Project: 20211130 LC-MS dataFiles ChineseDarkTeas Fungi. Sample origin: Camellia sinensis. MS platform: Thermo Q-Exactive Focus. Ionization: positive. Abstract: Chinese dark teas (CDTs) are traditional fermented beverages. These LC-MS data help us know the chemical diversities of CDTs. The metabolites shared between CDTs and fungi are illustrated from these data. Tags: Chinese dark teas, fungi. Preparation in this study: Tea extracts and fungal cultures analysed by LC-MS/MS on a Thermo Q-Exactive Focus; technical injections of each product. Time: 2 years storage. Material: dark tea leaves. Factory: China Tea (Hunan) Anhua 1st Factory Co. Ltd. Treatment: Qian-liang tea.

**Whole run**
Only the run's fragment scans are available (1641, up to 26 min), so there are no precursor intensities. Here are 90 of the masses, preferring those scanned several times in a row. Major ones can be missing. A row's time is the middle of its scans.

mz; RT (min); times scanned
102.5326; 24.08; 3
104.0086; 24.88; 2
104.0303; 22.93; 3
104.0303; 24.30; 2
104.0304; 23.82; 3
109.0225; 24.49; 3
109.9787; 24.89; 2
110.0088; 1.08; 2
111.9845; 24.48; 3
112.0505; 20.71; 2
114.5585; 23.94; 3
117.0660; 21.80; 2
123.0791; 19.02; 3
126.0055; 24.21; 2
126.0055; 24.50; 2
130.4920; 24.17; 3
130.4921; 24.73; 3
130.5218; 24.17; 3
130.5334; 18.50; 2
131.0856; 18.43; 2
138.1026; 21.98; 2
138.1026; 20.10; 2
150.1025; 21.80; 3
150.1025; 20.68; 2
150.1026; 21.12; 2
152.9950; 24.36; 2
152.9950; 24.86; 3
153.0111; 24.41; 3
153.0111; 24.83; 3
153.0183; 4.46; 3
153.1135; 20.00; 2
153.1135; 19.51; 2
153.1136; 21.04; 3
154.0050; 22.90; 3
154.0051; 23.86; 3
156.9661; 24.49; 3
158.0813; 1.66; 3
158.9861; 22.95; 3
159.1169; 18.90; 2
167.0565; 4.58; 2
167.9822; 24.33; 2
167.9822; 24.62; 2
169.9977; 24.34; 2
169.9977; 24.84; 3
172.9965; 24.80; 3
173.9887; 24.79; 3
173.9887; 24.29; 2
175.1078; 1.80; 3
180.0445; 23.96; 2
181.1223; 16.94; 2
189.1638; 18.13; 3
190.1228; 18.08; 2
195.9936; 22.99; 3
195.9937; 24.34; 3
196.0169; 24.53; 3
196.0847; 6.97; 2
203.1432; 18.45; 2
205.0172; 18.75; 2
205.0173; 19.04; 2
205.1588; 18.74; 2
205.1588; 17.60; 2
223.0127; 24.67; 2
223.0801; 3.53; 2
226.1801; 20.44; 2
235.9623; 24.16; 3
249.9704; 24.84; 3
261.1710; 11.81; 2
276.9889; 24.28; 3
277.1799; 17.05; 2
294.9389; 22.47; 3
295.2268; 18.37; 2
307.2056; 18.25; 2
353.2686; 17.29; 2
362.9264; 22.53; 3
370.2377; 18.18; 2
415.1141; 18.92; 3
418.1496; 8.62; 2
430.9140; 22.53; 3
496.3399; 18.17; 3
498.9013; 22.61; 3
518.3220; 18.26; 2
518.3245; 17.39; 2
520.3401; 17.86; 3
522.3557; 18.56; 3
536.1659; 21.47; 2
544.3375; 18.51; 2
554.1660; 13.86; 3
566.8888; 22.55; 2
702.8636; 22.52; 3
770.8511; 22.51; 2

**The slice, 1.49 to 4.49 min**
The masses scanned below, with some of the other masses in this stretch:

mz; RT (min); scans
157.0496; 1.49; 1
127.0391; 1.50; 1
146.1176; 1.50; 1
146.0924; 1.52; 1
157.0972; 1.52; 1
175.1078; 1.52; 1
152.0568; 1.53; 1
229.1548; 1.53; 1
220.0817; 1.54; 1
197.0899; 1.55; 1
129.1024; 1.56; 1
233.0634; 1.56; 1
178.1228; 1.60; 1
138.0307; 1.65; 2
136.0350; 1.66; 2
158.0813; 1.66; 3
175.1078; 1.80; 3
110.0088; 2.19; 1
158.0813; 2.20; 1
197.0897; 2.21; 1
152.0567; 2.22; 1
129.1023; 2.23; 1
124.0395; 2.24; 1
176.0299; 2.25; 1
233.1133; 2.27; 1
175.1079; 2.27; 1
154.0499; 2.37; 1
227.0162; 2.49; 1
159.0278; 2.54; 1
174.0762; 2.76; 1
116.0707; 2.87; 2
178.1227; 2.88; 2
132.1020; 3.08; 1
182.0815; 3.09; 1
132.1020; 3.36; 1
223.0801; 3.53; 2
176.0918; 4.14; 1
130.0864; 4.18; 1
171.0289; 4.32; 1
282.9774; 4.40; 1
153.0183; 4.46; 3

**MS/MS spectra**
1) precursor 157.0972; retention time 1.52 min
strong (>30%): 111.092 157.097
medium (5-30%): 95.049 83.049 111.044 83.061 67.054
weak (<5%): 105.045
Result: Ion C7H13N2O2+, likely [M+H]+ of C7H12N2O2; structure open. Estimated probability 0.96.
Annotated peaks: m/z 67.054 C5H7+ loss of C2H6N2O2; m/z 83.049 C5H7O+ loss of C2H6N2O; m/z 83.061 C4H7N2+ loss of C3H6O2; m/z 95.049 C6H7O+ loss of CH6N2O; m/z 105.045 C6H5N2+; m/z 111.044 C6H7O2+ loss of CH6N2; m/z 111.092 C6H11N2+ loss of CH2O2; m/z 157.097 C7H13N2O2+ precursor

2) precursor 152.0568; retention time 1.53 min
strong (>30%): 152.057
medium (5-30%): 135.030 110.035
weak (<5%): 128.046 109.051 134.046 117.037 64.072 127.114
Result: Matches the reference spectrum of guanine. Formula C5H5N5O, ion [M+H]+, structure Nc1nc(=O)c2[nH]cnc2[nH]1.
Annotated peaks: m/z 109.051 C4H5N4+ loss of HNCO; m/z 110.035 C4H4N3O+ loss of CH2N2; m/z 134.046 C5H4N5+ loss of H2O; m/z 135.030 C5H3N4O+ loss of NH3; m/z 152.057 C5H6N5O+ precursor

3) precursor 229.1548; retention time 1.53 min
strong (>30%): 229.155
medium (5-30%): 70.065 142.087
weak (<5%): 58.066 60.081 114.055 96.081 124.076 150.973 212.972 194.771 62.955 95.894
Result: The ion is C11H21N2O3+. Estimated probability 0.99.
Annotated peaks: m/z 58.066 C3H8N+ loss of C8H13NO3; m/z 60.081 C3H10N+ loss of C8H11NO3; m/z 70.065 C4H8N+ loss of C7H13NO3; m/z 96.081 C6H10N+ loss of C5H11NO3; m/z 114.055 C5H8NO2+ loss of C6H13NO; m/z 124.076 C7H10NO+ loss of C4H11NO2; m/z 142.087 C7H12NO2+ loss of C4H9NO; m/z 229.155 C11H21N2O3+ precursor

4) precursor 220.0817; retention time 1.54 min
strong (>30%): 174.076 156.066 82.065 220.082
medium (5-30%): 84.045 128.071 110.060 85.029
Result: Level 2: C8H13NO6 | [M+H]+ | CC(NC(CCC(=O)O)C(=O)O)C(=O)O.
Annotated peaks: m/z 82.065 C5H8N+ loss of C3H6O6; m/z 84.045 C4H6NO+ loss of C4H8O5; m/z 85.029 C4H5O2+ loss of C4H9NO4; m/z 110.060 C6H8NO+ loss of C2H6O5; m/z 128.071 C6H10NO2+ loss of C2H4O4; m/z 156.066 C7H10NO3+ loss of CH2O2 + H2O; m/z 174.076 C7H12NO4+ loss of CH2O2; m/z 220.082 C8H14NO6+ precursor

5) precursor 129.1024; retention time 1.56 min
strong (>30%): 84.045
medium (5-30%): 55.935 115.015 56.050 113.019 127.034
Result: The ion is C6H13N2O+. May be an in-source fragment. Estimated probability 1.00.
Annotated peaks: m/z 56.050 C3H6N+ loss of C3H7NO; m/z 84.045 C4H6NO+ loss of C2H7N

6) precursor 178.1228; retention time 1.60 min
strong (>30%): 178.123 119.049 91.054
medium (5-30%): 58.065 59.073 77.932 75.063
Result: The ion is C11H16NO+. Estimated probability 1.00.
Annotated peaks: m/z 58.065 C3H8N+ loss of C8H8O; m/z 91.054 C7H7+ loss of C4H9NO; m/z 119.049 C8H7O+ loss of C3H9N; m/z 178.123 C11H16NO+ precursor
Ranked candidates for C11H16NO [M]+: (3-formylphenyl)methyl-trimethylazanium, C[N+](C)(C)Cc1cccc(C=O)c1 (34%); (2-formylphenyl)methyl-trimethylazanium, C[N+](C)(C)Cc1ccccc1C=O (27%); trimethyl(phenacyl)azanium, C[N+](C)(C)CC(=O)c1ccccc1 (16%); (4-formylphenyl)methyl-trimethylazanium, C[N+](C)(C)Cc1ccc(C=O)cc1 (4%); not listed (19%)

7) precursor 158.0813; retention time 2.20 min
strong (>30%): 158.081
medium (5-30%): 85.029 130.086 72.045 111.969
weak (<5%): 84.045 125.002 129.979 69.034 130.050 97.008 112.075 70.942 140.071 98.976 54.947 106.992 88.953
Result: The ion is C7H12NO3+. May be an in-source fragment. Estimated probability 0.99.
Annotated peaks: m/z 69.034 C4H5O+ loss of C3H7NO2; m/z 72.045 C3H6NO+ loss of C4H6O2; m/z 84.045 C4H6NO+ loss of C3H6O2; m/z 85.029 C4H5O2+ loss of C3H7NO; m/z 112.075 C6H10NO+ loss of CH2O2; m/z 130.050 C5H8NO3+ loss of C2H4; m/z 130.086 C6H12NO2+ loss of CO; m/z 140.071 C7H10NO2+ loss of H2O; m/z 158.081 C7H12NO3+ precursor

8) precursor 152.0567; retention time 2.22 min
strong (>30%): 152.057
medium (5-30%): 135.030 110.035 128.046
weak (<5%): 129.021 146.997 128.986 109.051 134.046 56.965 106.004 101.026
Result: Putatively guanine (C5H5N5O, [M+H]+): Nc1nc(=O)c2[nH]cnc2[nH]1.
Annotated peaks: m/z 109.051 C4H5N4+ loss of HNCO; m/z 110.035 C4H4N3O+ loss of CH2N2; m/z 134.046 C5H4N5+ loss of H2O; m/z 135.030 C5H3N4O+ loss of NH3; m/z 152.057 C5H6N5O+ precursor

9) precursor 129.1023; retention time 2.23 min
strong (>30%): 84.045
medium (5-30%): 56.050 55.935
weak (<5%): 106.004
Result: The ion is C6H13N2O+. Estimated probability 1.00.
Annotated peaks: m/z 56.050 C3H6N+ loss of C3H7NO; m/z 84.045 C4H6NO+ loss of C2H7N
Ranked candidates for C6H12N2O [M+H]+: 5-(dimethylamino)pyrrolidin-2-one, CN(C)C1CCC(=O)N1 (8%); 4-amino-N,N-dimethylbut-2-enamide, CN(C)C(=O)C=CCN (4%); not listed (88%)

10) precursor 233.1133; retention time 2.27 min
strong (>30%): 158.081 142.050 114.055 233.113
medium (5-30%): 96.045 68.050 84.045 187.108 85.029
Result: Ion C9H17N2O5+, likely [M+H]+ of C9H16N2O5; structure open. Estimated probability 1.00.
Annotated peaks: m/z 68.050 C4H6N+ loss of C5H11NO5; m/z 84.045 C4H6NO+ loss of C5H11NO4; m/z 85.029 C4H5O2+ loss of C5H12N2O3; m/z 96.045 C5H6NO+ loss of C4H11NO4; m/z 114.055 C5H8NO2+ loss of C4H9NO3; m/z 142.050 C6H8NO3+ loss of C3H9NO2; m/z 158.081 C7H12NO3+ loss of C2H5NO2; m/z 187.108 C8H15N2O3+ loss of CH2O2; m/z 233.113 C9H17N2O5+ precursor

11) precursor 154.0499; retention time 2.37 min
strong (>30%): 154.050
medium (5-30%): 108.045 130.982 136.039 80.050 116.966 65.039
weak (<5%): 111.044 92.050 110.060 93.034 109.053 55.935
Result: Ion C7H8NO3+, likely [M+H]+ of C7H7NO3; structure open. Estimated probability 1.00.
Annotated peaks: m/z 65.039 C5H5+ loss of C2H3NO3; m/z 80.050 C5H6N+ loss of C2H2O3; m/z 92.050 C6H6N+ loss of CH2O3; m/z 93.034 C6H5O+ loss of CH3NO2; m/z 108.045 C6H6NO+ loss of CH2O2; m/z 110.060 C6H8NO+ loss of CO2; m/z 111.044 C6H7O2+ loss of HNCO; m/z 136.039 C7H6NO2+ loss of H2O; m/z 154.050 C7H8NO3+ precursor
Ranked candidates for C7H7NO3 [M+H]+: 5-Aminosalicylic acid, Nc1ccc(O)c(C(=O)O)c1 (21%); 3-amino-4-hydroxybenzoic acid, Nc1cc(C(=O)O)ccc1O (5%); 4-hydroxy-3-hydroxyiminocyclohexa-1,5-diene-1-carbaldehyde, O=CC1=CC(=NO)C(O)C=C1 (5%); not listed (69%)

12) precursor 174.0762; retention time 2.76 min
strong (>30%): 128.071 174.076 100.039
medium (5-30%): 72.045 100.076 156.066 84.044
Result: The ion is C7H12NO4+. Estimated probability 0.99.
Annotated peaks: m/z 72.045 C3H6NO+ loss of C4H6O3; m/z 84.044 C4H6NO+ loss of C3H6O3; m/z 100.039 C4H6NO2+ loss of C3H6O2; m/z 100.076 C5H10NO+ loss of C2H2O3; m/z 128.071 C6H10NO2+ loss of CH2O2; m/z 156.066 C7H10NO3+ loss of H2O; m/z 174.076 C7H12NO4+ precursor

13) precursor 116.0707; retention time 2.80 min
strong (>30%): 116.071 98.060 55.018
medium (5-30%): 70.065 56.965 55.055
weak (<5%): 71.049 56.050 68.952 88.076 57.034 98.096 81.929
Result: The ion is C5H10NO2+. Estimated probability 1.00.
Annotated peaks: m/z 55.018 C3H3O+ loss of C2H7NO; m/z 55.055 C4H7+ loss of CH3NO2; m/z 56.050 C3H6N+ loss of C2H4O2; m/z 57.034 C3H5O+ loss of C2H5NO; m/z 70.065 C4H8N+ loss of CH2O2; m/z 71.049 C4H7O+ loss of CH3NO; m/z 88.076 C4H10NO+ loss of CO; m/z 98.060 C5H8NO+ loss of H2O; m/z 116.071 C5H10NO2+ precursor

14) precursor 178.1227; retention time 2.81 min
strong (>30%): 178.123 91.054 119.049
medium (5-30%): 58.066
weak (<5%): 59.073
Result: The ion is C11H16NO+. Estimated probability 1.00.
Annotated peaks: m/z 58.066 C3H8N+ loss of C8H8O; m/z 91.054 C7H7+ loss of C4H9NO; m/z 119.049 C8H7O+ loss of C3H9N; m/z 178.123 C11H16NO+ precursor
Ranked candidates for C11H16NO [M]+: (3-formylphenyl)methyl-trimethylazanium, C[N+](C)(C)Cc1cccc(C=O)c1 (34%); (2-formylphenyl)methyl-trimethylazanium, C[N+](C)(C)Cc1ccccc1C=O (27%); trimethyl(phenacyl)azanium, C[N+](C)(C)CC(=O)c1ccccc1 (16%); (4-formylphenyl)methyl-trimethylazanium, C[N+](C)(C)Cc1ccc(C=O)cc1 (4%); not listed (19%)

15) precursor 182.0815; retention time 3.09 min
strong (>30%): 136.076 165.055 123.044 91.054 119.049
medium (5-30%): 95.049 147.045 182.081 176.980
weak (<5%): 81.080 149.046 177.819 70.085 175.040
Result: Level 2: Tyrosine | C9H11NO3 | [M+H]+ | NC(Cc1ccc(O)cc1)C(=O)O.
Annotated peaks: m/z 91.054 C7H7+ loss of C2H5NO3; m/z 95.049 C6H7O+ loss of C3H5NO2; m/z 119.049 C8H7O+ loss of CH5NO2; m/z 123.044 C7H7O2+ loss of C2H5NO; m/z 136.076 C8H10NO+ loss of CH2O2; m/z 147.045 C9H7O2+ loss of H2O + NH3; m/z 165.055 C9H9O3+ loss of NH3; m/z 182.081 C9H12NO3+ precursor

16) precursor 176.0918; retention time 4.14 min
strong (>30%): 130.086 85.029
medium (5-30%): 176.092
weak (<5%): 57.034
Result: Ion C7H14NO4+, likely [M+H]+ of C7H13NO4; structure open. Estimated probability 0.98.
Annotated peaks: m/z 57.034 C3H5O+ loss of C4H9NO3; m/z 85.029 C4H5O2+ loss of C3H9NO2; m/z 130.086 C6H12NO2+ loss of CH2O2; m/z 176.092 C7H14NO4+ precursor
Ranked candidates for C7H13NO4 [M+H]+: 2-(dimethylamino)pentanedioic acid, CN(C)C(CCC(=O)O)C(=O)O (18%); 2-(ethylamino)pentanedioic acid, CCNC(CCC(=O)O)C(=O)O (4%); not listed (78%)

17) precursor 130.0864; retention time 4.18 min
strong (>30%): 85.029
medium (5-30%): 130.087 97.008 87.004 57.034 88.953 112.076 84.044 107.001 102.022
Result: The ion is C6H12NO2+. Estimated probability 1.00.
Annotated peaks: m/z 57.034 C3H5O+ loss of C3H7NO; m/z 84.044 C4H6NO+ loss of C2H6O; m/z 85.029 C4H5O2+ loss of C2H7N; m/z 112.076 C6H10NO+ loss of H2O; m/z 130.087 C6H12NO2+ precursor

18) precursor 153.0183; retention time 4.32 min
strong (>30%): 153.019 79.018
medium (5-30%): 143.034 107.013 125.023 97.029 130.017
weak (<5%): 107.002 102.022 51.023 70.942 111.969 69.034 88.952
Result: [M+H-H2O]+ of C7H6O5: Gallic acid, O=C(O)c1cc(O)c(O)c(O)c1. Estimated probability 0.96.
Annotated peaks: m/z 51.023 C4H3+ loss of C3H2O4; m/z 69.034 C4H5O+ loss of C3O3; m/z 79.018 C5H3O+ loss of C2H2O3; m/z 97.029 C5H5O2+ loss of C2O2; m/z 125.023 C6H5O3+ loss of CO; m/z 153.019 C7H5O4+ precursor
Ranked candidates for C7H6O5 [M+H-H2O]+: Gallic acid, O=C(O)c1cc(O)c(O)c(O)c1 (96%); not listed (4%)

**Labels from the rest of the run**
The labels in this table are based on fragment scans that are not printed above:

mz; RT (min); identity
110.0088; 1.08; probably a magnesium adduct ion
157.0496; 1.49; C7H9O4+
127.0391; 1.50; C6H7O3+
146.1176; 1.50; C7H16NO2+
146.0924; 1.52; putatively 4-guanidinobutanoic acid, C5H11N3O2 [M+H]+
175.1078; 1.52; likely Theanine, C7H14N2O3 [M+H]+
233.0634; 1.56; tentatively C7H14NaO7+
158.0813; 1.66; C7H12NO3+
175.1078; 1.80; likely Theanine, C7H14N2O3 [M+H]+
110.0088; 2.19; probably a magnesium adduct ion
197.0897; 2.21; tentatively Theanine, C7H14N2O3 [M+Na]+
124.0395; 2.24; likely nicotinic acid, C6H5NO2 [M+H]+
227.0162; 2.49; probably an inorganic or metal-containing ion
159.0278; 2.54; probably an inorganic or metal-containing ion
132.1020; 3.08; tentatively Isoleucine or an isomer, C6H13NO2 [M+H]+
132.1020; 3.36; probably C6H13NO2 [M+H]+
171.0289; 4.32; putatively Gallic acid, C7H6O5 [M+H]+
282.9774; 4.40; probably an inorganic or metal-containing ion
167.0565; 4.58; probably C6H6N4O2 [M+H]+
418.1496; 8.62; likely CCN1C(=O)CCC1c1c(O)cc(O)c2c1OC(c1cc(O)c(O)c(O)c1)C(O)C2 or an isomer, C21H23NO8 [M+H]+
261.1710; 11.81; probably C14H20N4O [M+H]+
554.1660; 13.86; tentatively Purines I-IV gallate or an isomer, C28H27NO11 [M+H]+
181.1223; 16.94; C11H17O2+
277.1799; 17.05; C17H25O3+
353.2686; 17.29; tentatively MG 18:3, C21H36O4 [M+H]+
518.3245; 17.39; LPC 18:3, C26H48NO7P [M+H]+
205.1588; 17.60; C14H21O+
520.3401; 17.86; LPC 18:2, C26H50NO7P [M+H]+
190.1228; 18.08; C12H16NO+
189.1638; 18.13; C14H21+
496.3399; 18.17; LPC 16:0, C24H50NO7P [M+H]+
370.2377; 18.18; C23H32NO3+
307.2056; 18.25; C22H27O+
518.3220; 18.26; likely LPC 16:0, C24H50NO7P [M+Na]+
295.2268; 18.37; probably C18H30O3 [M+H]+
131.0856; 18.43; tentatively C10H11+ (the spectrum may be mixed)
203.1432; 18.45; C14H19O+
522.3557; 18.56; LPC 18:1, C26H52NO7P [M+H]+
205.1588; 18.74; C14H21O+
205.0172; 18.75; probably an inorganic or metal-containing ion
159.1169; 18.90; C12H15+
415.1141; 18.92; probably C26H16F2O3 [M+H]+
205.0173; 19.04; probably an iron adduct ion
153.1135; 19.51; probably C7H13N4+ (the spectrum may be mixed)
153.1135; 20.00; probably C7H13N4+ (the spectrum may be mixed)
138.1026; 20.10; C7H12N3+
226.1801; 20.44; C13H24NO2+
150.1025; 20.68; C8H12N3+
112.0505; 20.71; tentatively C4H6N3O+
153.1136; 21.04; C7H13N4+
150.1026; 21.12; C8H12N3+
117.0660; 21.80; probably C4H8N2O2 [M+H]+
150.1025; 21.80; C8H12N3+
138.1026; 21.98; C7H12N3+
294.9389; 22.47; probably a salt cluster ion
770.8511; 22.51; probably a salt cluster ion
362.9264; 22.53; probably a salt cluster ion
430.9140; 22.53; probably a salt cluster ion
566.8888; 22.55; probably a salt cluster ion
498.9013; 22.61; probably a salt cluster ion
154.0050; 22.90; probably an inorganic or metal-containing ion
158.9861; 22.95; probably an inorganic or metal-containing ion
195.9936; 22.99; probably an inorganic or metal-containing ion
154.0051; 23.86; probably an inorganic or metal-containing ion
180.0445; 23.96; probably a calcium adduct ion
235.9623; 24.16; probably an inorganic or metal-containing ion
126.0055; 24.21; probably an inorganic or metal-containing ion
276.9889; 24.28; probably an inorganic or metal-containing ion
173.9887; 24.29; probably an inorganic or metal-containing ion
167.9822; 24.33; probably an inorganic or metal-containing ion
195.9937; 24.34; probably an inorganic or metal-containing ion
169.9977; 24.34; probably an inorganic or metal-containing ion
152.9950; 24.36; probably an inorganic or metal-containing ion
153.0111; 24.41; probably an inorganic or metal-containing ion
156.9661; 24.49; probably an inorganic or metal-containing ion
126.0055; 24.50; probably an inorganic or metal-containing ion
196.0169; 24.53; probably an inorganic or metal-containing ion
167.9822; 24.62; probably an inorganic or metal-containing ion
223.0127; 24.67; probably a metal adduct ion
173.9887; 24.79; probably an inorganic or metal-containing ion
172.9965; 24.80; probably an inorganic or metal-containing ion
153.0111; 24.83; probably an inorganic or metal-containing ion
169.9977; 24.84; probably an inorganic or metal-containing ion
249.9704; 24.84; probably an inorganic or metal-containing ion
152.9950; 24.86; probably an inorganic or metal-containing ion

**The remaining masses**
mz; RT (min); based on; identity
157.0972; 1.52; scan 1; probably C7H12N2O2 [M+H]+
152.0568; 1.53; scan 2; putatively guanine, C5H5N5O [M+H]+
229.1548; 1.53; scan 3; C11H21N2O3+
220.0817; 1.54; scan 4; putatively CC(NC(CCC(=O)O)C(=O)O)C(=O)O, C8H13NO6 [M+H]+
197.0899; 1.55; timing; probably [M+Na]+ of the molecule that gives 175.1078 (likely Theanine)
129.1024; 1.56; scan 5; C6H13N2O+
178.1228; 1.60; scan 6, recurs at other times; C11H16NO+ (perhaps background, or a peak's tail)
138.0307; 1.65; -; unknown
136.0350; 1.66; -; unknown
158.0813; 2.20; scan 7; C7H12NO3+
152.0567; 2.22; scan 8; putatively guanine, C5H5N5O [M+H]+
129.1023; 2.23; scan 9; C6H13N2O+
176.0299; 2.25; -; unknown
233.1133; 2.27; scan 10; probably C9H16N2O5 [M+H]+
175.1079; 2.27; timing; probably [M+H]+ of the molecule that gives 197.0897 (tentatively Theanine)
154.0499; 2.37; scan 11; probably C7H7NO3 [M+H]+
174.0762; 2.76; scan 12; C7H12NO4+
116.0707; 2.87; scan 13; C5H10NO2+
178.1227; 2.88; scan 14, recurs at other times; C11H16NO+ (perhaps background, or a peak's tail)
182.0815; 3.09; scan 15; putatively Tyrosine, C9H11NO3 [M+H]+
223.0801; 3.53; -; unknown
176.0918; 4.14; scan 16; probably C7H13NO4 [M+H]+
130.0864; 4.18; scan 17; C6H12NO2+
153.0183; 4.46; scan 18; Gallic acid, C7H6O5 [M+H-H2O]+
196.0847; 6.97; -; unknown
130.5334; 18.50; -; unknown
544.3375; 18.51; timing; probably [M+Na]+ of the molecule that gives 522.3557 (LPC 18:1)
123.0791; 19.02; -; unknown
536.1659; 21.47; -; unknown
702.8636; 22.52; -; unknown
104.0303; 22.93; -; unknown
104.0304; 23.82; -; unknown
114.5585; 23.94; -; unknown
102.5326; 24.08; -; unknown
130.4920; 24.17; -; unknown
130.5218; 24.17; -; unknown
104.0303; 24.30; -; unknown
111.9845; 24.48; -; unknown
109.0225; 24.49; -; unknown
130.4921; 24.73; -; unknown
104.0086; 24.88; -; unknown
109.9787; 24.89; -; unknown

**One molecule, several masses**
- At 1.52 min, 2 masses probably come from one molecule, likely Theanine (C7H14N2O3): 175.1078 [M+H]+ and 197.0899 [M+Na]+.
- At 2.21 min, 2 masses probably come from one molecule, tentatively Theanine (C7H14N2O3): 197.0897 [M+Na]+ and 175.1079 [M+H]+.
- At 18.56 min, 2 masses probably come from one molecule, LPC 18:1 (C26H52NO7P): 522.3557 [M+H]+ and 544.3375 [M+Na]+.